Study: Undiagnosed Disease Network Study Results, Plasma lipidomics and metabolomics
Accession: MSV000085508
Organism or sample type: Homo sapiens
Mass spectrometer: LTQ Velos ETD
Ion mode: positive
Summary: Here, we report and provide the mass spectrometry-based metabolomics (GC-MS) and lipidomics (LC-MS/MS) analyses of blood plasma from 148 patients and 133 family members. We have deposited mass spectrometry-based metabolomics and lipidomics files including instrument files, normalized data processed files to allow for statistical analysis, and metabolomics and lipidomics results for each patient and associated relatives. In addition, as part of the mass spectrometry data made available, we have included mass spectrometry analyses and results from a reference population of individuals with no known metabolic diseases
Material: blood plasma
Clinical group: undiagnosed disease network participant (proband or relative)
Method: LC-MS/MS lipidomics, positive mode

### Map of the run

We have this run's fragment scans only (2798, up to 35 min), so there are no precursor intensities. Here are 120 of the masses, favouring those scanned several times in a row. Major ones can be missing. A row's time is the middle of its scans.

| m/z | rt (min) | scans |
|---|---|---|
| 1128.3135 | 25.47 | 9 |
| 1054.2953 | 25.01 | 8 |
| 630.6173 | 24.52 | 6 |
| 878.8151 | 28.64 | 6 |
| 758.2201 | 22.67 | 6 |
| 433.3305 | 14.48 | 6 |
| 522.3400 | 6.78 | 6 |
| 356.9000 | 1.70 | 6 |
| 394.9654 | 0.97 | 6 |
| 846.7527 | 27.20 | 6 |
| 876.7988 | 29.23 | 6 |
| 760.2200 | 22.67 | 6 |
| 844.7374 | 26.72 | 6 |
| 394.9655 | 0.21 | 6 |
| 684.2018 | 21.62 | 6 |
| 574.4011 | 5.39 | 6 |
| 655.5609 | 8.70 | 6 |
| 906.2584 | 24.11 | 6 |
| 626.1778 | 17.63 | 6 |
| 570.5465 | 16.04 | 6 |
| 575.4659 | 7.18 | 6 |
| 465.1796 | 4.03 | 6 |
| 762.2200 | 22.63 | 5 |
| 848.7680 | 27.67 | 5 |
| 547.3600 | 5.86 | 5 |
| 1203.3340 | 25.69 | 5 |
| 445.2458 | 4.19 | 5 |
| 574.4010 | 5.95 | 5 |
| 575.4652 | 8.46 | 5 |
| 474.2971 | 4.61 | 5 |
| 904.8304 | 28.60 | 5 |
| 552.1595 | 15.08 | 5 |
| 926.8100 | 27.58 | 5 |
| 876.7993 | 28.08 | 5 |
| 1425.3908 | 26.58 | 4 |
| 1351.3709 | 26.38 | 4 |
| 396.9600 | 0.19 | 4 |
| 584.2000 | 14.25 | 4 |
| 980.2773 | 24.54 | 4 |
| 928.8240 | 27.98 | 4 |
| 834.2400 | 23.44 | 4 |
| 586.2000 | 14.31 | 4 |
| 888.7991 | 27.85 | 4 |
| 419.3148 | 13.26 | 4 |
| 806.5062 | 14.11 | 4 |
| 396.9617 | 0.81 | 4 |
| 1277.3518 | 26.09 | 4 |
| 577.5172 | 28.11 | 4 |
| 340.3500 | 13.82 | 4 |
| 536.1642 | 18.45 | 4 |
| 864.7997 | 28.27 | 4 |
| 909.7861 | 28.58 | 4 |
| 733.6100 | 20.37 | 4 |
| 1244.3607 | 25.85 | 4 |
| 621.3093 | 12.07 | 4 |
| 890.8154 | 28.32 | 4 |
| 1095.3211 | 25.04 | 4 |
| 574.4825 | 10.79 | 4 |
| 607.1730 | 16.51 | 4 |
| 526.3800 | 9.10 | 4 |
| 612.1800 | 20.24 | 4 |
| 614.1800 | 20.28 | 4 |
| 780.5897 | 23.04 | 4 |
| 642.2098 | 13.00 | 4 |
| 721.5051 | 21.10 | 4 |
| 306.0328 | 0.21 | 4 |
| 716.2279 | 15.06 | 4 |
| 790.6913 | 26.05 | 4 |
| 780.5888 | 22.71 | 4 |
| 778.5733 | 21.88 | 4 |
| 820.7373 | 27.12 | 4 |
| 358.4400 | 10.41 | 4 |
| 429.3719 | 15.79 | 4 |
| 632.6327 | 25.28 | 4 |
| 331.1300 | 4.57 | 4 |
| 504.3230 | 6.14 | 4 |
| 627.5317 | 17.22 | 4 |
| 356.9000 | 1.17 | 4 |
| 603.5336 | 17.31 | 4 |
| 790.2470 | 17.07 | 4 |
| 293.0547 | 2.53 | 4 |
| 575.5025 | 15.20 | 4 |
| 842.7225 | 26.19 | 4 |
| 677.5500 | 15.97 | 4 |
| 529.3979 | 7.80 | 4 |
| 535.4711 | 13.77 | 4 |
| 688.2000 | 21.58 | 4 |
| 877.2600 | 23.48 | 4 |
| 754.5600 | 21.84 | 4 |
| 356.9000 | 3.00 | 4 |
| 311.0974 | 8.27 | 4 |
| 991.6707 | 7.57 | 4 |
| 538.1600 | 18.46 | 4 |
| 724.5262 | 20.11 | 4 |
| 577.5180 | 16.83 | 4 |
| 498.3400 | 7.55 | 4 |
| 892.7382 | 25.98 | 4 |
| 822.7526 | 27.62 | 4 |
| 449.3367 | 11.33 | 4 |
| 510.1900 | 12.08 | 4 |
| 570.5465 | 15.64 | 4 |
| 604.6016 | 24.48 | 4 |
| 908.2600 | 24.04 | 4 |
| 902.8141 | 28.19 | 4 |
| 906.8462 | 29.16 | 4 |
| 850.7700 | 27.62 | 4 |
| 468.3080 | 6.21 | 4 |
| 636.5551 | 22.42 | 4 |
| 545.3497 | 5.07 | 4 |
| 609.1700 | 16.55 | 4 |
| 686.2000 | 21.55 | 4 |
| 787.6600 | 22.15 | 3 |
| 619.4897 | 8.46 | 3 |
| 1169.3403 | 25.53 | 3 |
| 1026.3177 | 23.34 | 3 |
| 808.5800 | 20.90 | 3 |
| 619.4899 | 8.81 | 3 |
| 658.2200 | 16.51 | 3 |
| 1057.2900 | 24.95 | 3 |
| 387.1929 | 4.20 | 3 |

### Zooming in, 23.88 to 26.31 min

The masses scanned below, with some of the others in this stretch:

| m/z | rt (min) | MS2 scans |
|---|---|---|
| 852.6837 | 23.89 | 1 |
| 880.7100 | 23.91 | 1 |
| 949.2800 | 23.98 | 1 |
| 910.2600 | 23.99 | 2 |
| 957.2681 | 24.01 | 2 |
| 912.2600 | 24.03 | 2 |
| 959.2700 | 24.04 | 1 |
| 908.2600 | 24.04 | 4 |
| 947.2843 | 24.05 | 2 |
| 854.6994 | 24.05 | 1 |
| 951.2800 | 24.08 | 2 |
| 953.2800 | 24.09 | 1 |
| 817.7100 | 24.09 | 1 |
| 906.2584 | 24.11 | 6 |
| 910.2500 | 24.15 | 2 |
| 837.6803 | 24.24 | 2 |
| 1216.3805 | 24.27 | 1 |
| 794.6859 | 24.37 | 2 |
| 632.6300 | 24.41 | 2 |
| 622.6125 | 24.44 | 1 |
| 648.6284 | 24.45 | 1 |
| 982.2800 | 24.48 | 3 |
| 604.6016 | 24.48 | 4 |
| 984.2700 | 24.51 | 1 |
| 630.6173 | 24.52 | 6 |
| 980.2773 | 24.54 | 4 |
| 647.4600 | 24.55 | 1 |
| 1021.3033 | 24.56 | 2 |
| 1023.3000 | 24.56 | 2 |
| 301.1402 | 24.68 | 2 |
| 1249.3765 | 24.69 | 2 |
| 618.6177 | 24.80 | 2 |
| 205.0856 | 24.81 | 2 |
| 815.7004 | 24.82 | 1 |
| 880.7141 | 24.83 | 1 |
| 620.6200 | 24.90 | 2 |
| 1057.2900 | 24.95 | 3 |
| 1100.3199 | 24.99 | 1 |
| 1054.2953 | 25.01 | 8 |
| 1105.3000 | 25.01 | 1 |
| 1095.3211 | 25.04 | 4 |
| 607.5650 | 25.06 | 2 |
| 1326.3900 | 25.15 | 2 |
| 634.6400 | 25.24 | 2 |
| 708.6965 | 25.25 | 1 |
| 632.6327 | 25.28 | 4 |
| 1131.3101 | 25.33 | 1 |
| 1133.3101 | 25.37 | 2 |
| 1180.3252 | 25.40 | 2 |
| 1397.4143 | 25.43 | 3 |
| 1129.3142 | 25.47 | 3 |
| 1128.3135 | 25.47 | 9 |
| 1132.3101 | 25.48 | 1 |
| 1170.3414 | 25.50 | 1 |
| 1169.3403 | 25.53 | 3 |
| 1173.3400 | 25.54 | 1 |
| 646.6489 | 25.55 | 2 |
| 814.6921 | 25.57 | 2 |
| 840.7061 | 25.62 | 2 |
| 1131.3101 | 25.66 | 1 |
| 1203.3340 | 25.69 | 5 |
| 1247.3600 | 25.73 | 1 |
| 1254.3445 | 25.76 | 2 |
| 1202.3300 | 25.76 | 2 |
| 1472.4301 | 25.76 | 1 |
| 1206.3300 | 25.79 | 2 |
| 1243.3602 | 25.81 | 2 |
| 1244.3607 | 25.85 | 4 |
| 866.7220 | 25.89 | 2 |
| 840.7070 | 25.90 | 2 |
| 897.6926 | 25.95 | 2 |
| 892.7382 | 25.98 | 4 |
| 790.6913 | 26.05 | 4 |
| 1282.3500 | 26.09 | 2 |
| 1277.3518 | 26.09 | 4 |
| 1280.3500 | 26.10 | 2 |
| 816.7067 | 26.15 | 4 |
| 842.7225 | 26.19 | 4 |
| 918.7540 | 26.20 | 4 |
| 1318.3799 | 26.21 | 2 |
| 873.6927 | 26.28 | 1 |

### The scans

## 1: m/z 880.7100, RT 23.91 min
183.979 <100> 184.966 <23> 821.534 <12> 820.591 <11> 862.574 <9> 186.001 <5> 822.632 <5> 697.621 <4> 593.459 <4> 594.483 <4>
Likely the lipid PC O-44:4 (C52H98NO7P, [M+H]+). This scan alone may not settle the call. (p = 0.85)

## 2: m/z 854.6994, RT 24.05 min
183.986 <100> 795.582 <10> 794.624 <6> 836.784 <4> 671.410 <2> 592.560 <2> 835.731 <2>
Best ion formula, uncertain: C50H97NO7P+. This scan alone may not settle the call.

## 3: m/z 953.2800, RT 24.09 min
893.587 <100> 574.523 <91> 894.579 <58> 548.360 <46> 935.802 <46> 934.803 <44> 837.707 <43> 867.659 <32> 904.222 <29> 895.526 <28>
Reads as siloxane background ion. This scan alone may not settle the call. (p = 0.93)

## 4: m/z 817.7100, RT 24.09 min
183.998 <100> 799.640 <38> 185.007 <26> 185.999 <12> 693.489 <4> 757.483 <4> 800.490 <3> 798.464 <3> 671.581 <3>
Best ion formula, uncertain: C47H98N2O6P+. This scan alone may not settle the call.

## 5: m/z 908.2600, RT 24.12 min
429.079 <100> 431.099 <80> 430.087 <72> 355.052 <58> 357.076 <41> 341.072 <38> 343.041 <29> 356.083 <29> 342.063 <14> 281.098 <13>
Reads as siloxane background ion. This scan alone may not settle the call. (p = 0.93)

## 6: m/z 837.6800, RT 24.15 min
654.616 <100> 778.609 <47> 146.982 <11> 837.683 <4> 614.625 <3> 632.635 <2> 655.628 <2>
Likely the lipid SM 42:1;O2 (C47H95N2O6P, [M+Na]+). (p = 0.83).
Peak assignments:
- 146.982 = C2H5NaO4P+
- 778.609 = C44H86NNaO6P+ (C3H9N lost)
- 837.683 = precursor

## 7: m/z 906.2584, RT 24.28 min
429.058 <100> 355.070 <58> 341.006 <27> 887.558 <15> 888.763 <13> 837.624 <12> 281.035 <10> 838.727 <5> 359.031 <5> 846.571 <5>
Reads as siloxane background ion. This scan alone may not settle the call. (p = 0.93)

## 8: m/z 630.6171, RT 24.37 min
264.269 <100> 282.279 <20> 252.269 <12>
Tentatively the lipid Cer 42:2;O2 (C42H81NO3, [M+H-H2O]+). (p = 0.67).
Peak assignments:
- 252.269 = C17H34N+
- 264.269 = C18H34N+
- 282.279 = C18H36NO+

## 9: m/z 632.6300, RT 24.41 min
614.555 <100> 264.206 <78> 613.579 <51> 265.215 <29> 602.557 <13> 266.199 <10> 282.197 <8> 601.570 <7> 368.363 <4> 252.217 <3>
Composition C42H82NO2+; not identified further. This scan alone may not settle the call. Some main peaks are unassigned, so the spectrum may be mixed.

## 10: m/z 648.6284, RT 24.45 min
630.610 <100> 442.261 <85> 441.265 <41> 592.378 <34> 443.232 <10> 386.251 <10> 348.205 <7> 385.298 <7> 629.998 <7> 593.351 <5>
Best ion formula, uncertain: C42H82NO3+.

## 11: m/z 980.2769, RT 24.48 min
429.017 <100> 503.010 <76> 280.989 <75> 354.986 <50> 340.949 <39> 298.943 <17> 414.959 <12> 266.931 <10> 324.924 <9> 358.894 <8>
Reads as siloxane background ion. This scan alone may not settle the call. (p = 0.93)

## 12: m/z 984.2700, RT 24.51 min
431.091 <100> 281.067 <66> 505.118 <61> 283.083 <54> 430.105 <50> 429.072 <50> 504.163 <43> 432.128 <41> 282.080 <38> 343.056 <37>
Reads as siloxane background ion. This scan alone may not settle the call. (p = 0.90)

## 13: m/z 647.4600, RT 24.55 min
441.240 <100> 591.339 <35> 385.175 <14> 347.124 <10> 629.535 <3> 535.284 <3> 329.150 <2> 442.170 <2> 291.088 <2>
Best ion formula, uncertain: C42H64O3P+. This scan alone may not settle the call. Some main peaks are unassigned, so the spectrum may be mixed.

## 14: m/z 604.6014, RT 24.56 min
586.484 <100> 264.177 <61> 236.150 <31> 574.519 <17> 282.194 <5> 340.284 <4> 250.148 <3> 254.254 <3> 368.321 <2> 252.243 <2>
Composition C40H78NO2+; not identified further. This scan alone may not settle the call. Some main peaks are unassigned, so the spectrum may be mixed.

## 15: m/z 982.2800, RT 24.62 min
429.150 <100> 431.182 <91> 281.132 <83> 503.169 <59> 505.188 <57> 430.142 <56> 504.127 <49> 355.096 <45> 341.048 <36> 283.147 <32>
Best ion formula, uncertain: C43H52NO25+. (p = 0.54).
Peak assignments:
- 281.132 = C22H17+
- 283.147 = C22H19+
- 355.096 = C23H15O4+
- 429.150 = C30H21O3+
- 430.142 = C29H20NO3+
- 503.169 = C29H27O8+
- 505.188 = C32H27NO5+•

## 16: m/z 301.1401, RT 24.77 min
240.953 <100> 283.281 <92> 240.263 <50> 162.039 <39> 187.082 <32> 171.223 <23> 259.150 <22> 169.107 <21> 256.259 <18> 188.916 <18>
Composition C16H22NaO4+; not identified further. This ion alone may not settle the call. Some main peaks are unassigned, so the spectrum may be mixed.

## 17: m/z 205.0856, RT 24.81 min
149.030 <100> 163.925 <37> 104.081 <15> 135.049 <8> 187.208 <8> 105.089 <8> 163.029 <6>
Best ion formula, uncertain: C12H13O3+. This scan alone may not settle the call. Some main peaks are unassigned, so the spectrum may be mixed.

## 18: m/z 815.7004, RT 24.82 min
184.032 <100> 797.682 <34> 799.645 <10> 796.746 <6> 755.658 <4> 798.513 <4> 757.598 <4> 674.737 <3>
Composition C47H96N2O6P+; not identified further. This scan alone may not settle the call. (p = 0.96)

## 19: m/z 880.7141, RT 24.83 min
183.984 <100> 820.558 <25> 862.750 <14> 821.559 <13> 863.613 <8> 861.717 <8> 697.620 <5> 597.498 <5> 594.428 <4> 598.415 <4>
Best ion formula, uncertain: C52H99NO7P+.

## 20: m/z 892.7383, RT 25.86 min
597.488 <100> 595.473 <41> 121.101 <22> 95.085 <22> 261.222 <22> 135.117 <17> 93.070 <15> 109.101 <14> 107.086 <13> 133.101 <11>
[M+NH4]+ of TG 54:8, C57H94O6 (rule-based lipid annotation).
Peak assignments:
- 93.070 = C7H9+
- 95.085 = C7H11+
- 107.086 = C8H11+
- 109.101 = C8H13+
- 121.101 = C9H13+
- 133.101 = C10H13+
- 135.117 = C10H15+
- 261.222 = C18H29O+
- 595.473 = C39H63O4+
- 597.488 = C39H65O4+

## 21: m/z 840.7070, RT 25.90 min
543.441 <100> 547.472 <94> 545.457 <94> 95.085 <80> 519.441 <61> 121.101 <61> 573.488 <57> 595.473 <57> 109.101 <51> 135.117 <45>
Level 3: TG 50:6 | C53H90O6 | [M+NH4]+.
Peak assignments:
- 95.085 = C7H11+
- 109.101 = C8H13+
- 121.101 = C9H13+
- 135.117 = C10H15+
- 519.441 = C33H59O4+
- 543.441 = C35H59O4+
- 545.457 = C35H61O4+
- 547.472 = C35H63O4+
- 573.488 = C37H65O4+
- 595.473 = C39H63O4+

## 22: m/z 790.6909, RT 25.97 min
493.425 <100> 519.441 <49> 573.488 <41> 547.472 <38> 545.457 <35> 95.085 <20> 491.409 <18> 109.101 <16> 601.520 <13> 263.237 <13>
Level 3: TG 46:3 | C49H88O6 | [M+NH4]+.
Peak assignments:
- 95.085 = C7H11+
- 109.101 = C8H13+
- 263.237 = C18H31O+
- 491.409 = C31H55O4+
- 493.425 = C31H57O4+
- 519.441 = C33H59O4+
- 545.457 = C35H61O4+
- 547.472 = C35H63O4+
- 573.488 = C37H65O4+
- 601.520 = C39H69O4+

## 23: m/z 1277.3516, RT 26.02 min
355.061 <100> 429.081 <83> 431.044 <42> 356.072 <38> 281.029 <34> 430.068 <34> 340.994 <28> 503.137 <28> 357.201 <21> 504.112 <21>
Reads as siloxane background ion. This scan alone may not settle the call. (p = 0.93)

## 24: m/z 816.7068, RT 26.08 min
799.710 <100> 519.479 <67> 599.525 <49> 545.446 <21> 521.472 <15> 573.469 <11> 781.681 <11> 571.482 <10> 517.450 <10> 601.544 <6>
Best ion formula, uncertain: C51H94NO6+.

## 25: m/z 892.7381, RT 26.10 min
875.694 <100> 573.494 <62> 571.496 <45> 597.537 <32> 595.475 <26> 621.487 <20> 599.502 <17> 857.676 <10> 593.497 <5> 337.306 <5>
Composition C57H98NO6+; not identified further. (p = 0.94). Likely class: Glycerolipids.
Peak assignments:
- 571.496 = C37H65NO3+•
- 597.537 = C44H69+
- 599.502 = C39H67O4+
- 621.487 = C41H65O4+

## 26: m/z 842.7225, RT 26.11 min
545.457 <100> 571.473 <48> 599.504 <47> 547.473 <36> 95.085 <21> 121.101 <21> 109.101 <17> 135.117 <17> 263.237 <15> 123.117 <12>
triacylglycerol; TG 50:5; C53H92O6; [M+NH4]+.
Peak assignments:
- 95.085 = C7H11+
- 109.101 = C8H13+
- 121.101 = C9H13+
- 123.117 = C9H15+
- 135.117 = C10H15+
- 263.237 = C18H31O+
- 545.457 = C35H61O4+
- 547.473 = C35H63O4+
- 571.473 = C37H63O4+
- 599.504 = C39H67O4+

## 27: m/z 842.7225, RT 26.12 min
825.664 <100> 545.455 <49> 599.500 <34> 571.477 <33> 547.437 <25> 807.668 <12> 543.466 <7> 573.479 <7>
Level 3: TG 50:5 | C53H92O6 | [M+NH4]+. Sum composition; the individual chains are not resolved.
Peak assignments:
- 545.455 = C35H61O4+
- 547.437 = C34H59O5+

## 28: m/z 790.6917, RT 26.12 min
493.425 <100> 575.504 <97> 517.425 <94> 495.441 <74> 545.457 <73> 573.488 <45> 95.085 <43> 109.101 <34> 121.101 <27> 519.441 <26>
[M+NH4]+ of TG 46:3, C49H88O6 (rule-based lipid annotation).
Peak assignments:
- 95.085 = C7H11+
- 109.101 = C8H13+
- 121.101 = C9H13+
- 493.425 = C31H57O4+
- 495.441 = C31H59O4+
- 517.425 = C33H57O4+
- 519.441 = C33H59O4+
- 545.457 = C35H61O4+
- 573.488 = C37H65O4+
- 575.504 = C37H67O4+

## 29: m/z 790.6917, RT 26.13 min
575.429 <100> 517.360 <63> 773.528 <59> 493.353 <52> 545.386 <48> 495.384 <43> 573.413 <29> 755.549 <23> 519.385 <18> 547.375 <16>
Composition C49H92NO6+; not identified further. This scan alone may not settle the call. Some main peaks are unassigned, so the spectrum may be mixed.

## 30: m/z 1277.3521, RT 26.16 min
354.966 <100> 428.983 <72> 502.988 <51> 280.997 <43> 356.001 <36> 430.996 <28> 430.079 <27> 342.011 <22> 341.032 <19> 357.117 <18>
Reads as siloxane background ion. This scan alone may not settle the call. (p = 0.93)

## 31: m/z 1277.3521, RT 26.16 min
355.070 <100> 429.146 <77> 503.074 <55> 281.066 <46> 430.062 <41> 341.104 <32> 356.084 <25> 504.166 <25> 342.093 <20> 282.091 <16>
Reads as siloxane background ion. This scan alone may not settle the call. (p = 0.93)

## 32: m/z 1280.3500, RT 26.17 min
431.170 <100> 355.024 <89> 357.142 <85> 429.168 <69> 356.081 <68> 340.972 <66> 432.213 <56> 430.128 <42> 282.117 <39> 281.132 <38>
Reads as siloxane background ion. This scan alone may not settle the call. (p = 0.93)

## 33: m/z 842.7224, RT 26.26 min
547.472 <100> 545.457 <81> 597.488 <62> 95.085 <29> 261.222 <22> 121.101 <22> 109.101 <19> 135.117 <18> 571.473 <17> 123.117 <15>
Level 3: TG 50:5 | C53H92O6 | [M+NH4]+.
Peak assignments:
- 95.085 = C7H11+
- 109.101 = C8H13+
- 121.101 = C9H13+
- 123.117 = C9H15+
- 135.117 = C10H15+
- 261.222 = C18H29O+
- 545.457 = C35H61O4+
- 547.472 = C35H63O4+
- 571.473 = C37H63O4+
- 597.488 = C39H65O4+

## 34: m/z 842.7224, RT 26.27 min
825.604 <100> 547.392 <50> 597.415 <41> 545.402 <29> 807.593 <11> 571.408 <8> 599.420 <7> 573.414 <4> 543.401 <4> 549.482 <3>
Composition C53H96NO6+; not identified further. This scan alone may not settle the call. Some main peaks are unassigned, so the spectrum may be mixed.

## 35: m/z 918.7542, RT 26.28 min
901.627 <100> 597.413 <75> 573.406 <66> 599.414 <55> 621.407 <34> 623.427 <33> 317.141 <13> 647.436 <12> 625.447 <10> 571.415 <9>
Best ion formula, uncertain: C59H100NO6+.

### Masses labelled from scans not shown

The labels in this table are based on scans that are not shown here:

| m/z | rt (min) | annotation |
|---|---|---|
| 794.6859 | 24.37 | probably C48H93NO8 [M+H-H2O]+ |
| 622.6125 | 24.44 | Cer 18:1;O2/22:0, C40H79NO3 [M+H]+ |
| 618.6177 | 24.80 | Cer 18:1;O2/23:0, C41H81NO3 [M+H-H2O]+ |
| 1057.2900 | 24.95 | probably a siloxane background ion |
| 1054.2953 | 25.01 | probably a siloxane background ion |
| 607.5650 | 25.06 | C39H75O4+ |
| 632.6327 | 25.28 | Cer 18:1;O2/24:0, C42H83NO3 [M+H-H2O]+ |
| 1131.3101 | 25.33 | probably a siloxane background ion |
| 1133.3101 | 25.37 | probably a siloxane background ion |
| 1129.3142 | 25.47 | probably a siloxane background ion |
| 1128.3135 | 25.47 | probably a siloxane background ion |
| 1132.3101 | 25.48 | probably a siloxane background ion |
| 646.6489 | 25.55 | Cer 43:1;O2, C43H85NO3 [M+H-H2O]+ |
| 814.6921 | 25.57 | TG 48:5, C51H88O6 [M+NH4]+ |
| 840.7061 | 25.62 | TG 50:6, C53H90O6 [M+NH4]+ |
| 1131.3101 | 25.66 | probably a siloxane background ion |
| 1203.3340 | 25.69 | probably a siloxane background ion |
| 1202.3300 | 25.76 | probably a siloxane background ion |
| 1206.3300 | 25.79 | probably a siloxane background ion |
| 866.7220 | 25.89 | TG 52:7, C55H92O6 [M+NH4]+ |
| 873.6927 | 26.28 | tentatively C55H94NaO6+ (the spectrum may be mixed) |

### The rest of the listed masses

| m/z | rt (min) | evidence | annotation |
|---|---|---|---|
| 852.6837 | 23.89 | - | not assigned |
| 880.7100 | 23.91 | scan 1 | likely PC O-44:4, C52H98NO7P [M+H]+ |
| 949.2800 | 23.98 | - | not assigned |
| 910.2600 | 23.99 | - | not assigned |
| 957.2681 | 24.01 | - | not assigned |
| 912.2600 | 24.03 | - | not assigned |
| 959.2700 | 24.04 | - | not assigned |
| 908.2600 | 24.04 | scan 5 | probably a siloxane background ion |
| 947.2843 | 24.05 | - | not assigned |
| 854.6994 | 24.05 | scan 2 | tentatively C50H97NO7P+ |
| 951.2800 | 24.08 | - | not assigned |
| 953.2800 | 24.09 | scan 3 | probably a siloxane background ion |
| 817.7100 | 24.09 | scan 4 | tentatively C47H98N2O6P+ |
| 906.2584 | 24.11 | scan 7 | probably a siloxane background ion |
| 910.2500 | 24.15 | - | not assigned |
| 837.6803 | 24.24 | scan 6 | likely SM 42:1;O2, C47H95N2O6P [M+Na]+ |
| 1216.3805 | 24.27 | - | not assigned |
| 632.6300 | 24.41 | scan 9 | probably C42H82NO2+ (the spectrum may be mixed) |
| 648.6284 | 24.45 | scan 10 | tentatively C42H82NO3+ |
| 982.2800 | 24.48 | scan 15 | tentatively C43H52NO25+ |
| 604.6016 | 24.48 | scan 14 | probably C40H78NO2+ (the spectrum may be mixed) |
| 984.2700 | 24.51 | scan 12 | probably a siloxane background ion |
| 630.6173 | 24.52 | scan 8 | tentatively Cer 42:2;O2, C42H81NO3 [M+H-H2O]+ |
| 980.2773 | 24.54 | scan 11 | probably a siloxane background ion |
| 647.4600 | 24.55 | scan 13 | tentatively C42H64O3P+ (the spectrum may be mixed) |
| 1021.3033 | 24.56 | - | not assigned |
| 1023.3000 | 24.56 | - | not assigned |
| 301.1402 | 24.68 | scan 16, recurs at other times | probably C16H22NaO4+ (the spectrum may be mixed) (perhaps background, or a peak's tail) |
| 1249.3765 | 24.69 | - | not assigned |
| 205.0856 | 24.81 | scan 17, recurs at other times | tentatively C12H13O3+ (the spectrum may be mixed) (perhaps background, or a peak's tail) |
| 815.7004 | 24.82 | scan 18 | probably C47H96N2O6P+ |
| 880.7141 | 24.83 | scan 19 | tentatively C52H99NO7P+ |
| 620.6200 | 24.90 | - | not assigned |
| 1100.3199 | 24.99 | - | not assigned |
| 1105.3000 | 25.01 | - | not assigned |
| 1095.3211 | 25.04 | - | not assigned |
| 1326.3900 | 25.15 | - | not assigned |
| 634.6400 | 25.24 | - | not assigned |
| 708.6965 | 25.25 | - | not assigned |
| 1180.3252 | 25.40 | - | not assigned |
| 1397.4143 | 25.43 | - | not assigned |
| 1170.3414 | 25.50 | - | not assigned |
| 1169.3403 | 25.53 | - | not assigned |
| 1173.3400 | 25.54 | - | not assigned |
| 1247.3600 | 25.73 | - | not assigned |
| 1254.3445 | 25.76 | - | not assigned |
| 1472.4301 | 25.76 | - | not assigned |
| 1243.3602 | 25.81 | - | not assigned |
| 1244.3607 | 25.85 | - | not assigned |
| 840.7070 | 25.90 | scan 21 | TG 50:6, C53H90O6 [M+NH4]+ |
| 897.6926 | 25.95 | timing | probably [M+Na]+ of the molecule that gives 892.7382 (TG 54:8) |
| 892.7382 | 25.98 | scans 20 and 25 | TG 54:8, C57H94O6 [M+NH4]+ |
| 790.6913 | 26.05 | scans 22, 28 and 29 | TG 46:3, C49H88O6 [M+NH4]+ |
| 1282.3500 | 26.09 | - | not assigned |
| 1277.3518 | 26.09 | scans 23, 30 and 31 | probably a siloxane background ion |
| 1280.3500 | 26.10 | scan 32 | probably a siloxane background ion |
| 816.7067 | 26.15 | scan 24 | tentatively C51H94NO6+ |
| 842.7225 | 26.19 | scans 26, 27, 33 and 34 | TG 50:5, C53H92O6 [M+NH4]+ |
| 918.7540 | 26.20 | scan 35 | tentatively C59H100NO6+ |
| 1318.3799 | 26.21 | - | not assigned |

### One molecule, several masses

- At 25.98 min, 2 masses probably come from one molecule, TG 54:8 (C57H94O6): 892.7382 [M+NH4]+ and 897.6926 [M+Na]+.